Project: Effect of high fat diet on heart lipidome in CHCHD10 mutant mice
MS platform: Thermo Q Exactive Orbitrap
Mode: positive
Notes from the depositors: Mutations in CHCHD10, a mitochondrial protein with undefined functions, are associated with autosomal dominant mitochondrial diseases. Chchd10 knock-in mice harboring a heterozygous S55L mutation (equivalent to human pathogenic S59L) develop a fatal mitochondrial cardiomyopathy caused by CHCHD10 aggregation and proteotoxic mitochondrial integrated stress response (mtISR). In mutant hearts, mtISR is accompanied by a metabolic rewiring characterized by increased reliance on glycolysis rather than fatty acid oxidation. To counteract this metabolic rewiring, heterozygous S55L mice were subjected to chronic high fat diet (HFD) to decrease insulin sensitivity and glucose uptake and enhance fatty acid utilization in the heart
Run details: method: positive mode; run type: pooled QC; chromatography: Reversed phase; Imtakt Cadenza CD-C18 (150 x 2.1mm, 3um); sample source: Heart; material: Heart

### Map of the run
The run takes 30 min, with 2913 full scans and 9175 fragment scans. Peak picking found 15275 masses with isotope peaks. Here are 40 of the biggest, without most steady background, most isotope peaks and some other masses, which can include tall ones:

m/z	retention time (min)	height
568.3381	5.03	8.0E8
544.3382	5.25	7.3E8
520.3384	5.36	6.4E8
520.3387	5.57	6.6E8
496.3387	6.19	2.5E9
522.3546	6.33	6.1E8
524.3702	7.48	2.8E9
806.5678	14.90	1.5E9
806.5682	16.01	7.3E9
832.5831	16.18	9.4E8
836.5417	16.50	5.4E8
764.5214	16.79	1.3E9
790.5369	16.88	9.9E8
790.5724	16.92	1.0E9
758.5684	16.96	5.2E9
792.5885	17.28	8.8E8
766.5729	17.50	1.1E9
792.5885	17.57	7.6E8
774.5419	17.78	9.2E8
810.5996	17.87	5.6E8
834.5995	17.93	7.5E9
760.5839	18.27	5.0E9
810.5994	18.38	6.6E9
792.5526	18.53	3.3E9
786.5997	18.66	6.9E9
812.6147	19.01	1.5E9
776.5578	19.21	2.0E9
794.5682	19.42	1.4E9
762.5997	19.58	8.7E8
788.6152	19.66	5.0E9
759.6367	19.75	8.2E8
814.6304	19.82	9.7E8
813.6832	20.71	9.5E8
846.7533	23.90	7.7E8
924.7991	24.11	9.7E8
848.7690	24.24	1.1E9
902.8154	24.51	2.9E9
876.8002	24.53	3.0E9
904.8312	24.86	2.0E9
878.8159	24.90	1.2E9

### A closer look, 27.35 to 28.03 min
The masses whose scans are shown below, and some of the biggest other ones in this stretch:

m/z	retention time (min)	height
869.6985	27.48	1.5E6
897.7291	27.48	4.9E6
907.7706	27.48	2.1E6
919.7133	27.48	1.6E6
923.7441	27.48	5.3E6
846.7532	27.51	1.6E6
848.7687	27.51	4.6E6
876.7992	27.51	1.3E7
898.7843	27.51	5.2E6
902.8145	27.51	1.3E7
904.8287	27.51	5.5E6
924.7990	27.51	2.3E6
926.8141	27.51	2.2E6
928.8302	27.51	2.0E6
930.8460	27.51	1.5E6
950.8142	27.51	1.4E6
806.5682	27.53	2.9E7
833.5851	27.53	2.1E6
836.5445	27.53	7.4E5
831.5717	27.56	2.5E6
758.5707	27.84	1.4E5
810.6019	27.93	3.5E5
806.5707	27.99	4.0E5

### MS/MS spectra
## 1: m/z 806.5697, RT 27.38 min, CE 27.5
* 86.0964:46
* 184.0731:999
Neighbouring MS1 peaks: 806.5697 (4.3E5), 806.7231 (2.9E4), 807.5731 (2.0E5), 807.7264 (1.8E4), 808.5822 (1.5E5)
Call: Likely formula C46H80NO8P ([M+H]+, ion C46H81NO8P+). Confidence 0.88. Likely class: Glycerophospholipids.
Annotated peaks: 86.0964 = C5H12N+

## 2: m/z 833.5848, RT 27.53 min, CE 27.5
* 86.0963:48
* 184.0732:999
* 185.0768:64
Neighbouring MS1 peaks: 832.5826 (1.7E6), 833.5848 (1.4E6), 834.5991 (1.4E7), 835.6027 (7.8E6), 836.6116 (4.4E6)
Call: Likely the lipid PC 40:7 (C48H82NO8P, [M+H]+). What was isolated is the M+1 isotope of that ion. Confidence 0.89.

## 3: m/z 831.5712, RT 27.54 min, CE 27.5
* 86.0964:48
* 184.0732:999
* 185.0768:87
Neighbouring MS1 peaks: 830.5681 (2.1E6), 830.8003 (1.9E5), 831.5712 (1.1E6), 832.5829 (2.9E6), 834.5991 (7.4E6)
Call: Ion formula C48H81NO8P+; adduct and structure open. What was isolated is the M+1 isotope of that ion. Confidence 0.95.

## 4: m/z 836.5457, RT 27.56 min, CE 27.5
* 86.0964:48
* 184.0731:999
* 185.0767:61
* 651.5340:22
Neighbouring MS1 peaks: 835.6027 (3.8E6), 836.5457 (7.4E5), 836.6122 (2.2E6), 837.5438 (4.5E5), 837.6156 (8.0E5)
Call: Likely formula C46H78NO10P ([M+H]+, ion C46H79NO10P+). Confidence 0.89. Likely class: Glycerophospholipids. This scan alone may not settle the call. The spectrum may be mixed.
Annotated peaks: 86.0964 = C5H12N+

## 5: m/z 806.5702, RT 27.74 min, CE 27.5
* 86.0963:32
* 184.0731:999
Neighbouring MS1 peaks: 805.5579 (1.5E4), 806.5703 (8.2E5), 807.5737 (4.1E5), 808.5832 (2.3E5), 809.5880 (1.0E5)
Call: Likely formula C46H80NO8P ([M+H]+, ion C46H81NO8P+). Confidence 0.88.

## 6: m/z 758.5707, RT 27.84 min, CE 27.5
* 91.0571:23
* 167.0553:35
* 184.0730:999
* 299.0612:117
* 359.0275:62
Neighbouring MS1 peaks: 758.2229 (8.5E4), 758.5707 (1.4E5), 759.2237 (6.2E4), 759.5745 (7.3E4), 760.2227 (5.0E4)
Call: Likely formula C42H80NO8P ([M+H]+, ion C42H81NO8P+). Confidence 0.89. Likely class: Glycerophospholipids. The spectrum may be mixed.

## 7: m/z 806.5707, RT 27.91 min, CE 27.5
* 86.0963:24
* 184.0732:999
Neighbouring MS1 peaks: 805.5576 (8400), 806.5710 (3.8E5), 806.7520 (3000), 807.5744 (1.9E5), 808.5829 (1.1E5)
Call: Likely formula C46H80NO8P ([M+H]+, ion C46H81NO8P+). Confidence 0.79.

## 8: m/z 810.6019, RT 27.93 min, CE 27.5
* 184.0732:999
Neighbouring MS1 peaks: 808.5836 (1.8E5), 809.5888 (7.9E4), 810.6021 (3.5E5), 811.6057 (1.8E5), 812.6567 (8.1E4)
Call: Likely formula C46H84NO8P ([M+H]+, ion C46H85NO8P+). Confidence 0.82.

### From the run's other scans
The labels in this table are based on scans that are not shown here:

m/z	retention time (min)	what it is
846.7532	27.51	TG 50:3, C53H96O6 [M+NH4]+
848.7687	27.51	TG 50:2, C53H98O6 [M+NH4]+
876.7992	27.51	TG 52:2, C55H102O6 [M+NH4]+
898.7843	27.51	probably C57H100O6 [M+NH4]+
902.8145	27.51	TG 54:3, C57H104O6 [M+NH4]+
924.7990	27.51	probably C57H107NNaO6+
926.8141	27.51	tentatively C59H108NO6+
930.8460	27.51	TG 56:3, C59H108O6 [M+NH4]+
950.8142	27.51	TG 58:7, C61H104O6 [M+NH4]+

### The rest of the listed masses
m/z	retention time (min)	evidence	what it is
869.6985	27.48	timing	probably [M+K]+ of the molecule that gives 848.7687 (TG 50:2)
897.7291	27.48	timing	probably [M+K]+ of the molecule that gives 876.7992 (TG 52:2)
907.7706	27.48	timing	probably [M+Na]+ of the molecule that gives 902.8145 (TG 54:3)
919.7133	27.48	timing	probably [M+K]+ of the molecule that gives 898.7843 (C57H100O6)
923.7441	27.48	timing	probably [M+K]+ of the molecule that gives 902.8145 (TG 54:3)
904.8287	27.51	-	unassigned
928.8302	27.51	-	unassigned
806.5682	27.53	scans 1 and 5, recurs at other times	probably C46H80NO8P [M+H]+ (perhaps background, or a peak's tail)
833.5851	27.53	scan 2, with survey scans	probably an isotope peak of 832.5829
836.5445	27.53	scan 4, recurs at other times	probably C46H78NO10P [M+H]+ (the spectrum may be mixed) (perhaps background, or a peak's tail)
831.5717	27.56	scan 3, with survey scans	probably an isotope peak of 830.5683
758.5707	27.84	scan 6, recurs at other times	probably C42H80NO8P [M+H]+ (the spectrum may be mixed) (perhaps background, or a peak's tail)
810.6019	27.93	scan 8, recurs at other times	probably C46H84NO8P [M+H]+ (perhaps background, or a peak's tail)
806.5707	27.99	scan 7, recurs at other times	probably C46H80NO8P [M+H]+ (perhaps background, or a peak's tail)

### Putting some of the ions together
- At 27.51 min, 3 masses probably come from one molecule, TG 54:3 (C57H104O6): 902.8145 [M+NH4]+, 907.7706 [M+Na]+ and 923.7441 [M+K]+.
- At 27.51 min, 2 masses probably come from one molecule, TG 52:2 (C55H102O6): 876.7992 [M+NH4]+ and 897.7291 [M+K]+.
- At 27.51 min, 2 masses probably come from one molecule, TG 50:2 (C53H98O6): 848.7687 [M+NH4]+ and 869.6985 [M+K]+.
- At 27.51 min, 2 masses probably come from one molecule, C57H100O6: 898.7843 [M+NH4]+ and 919.7133 [M+K]+.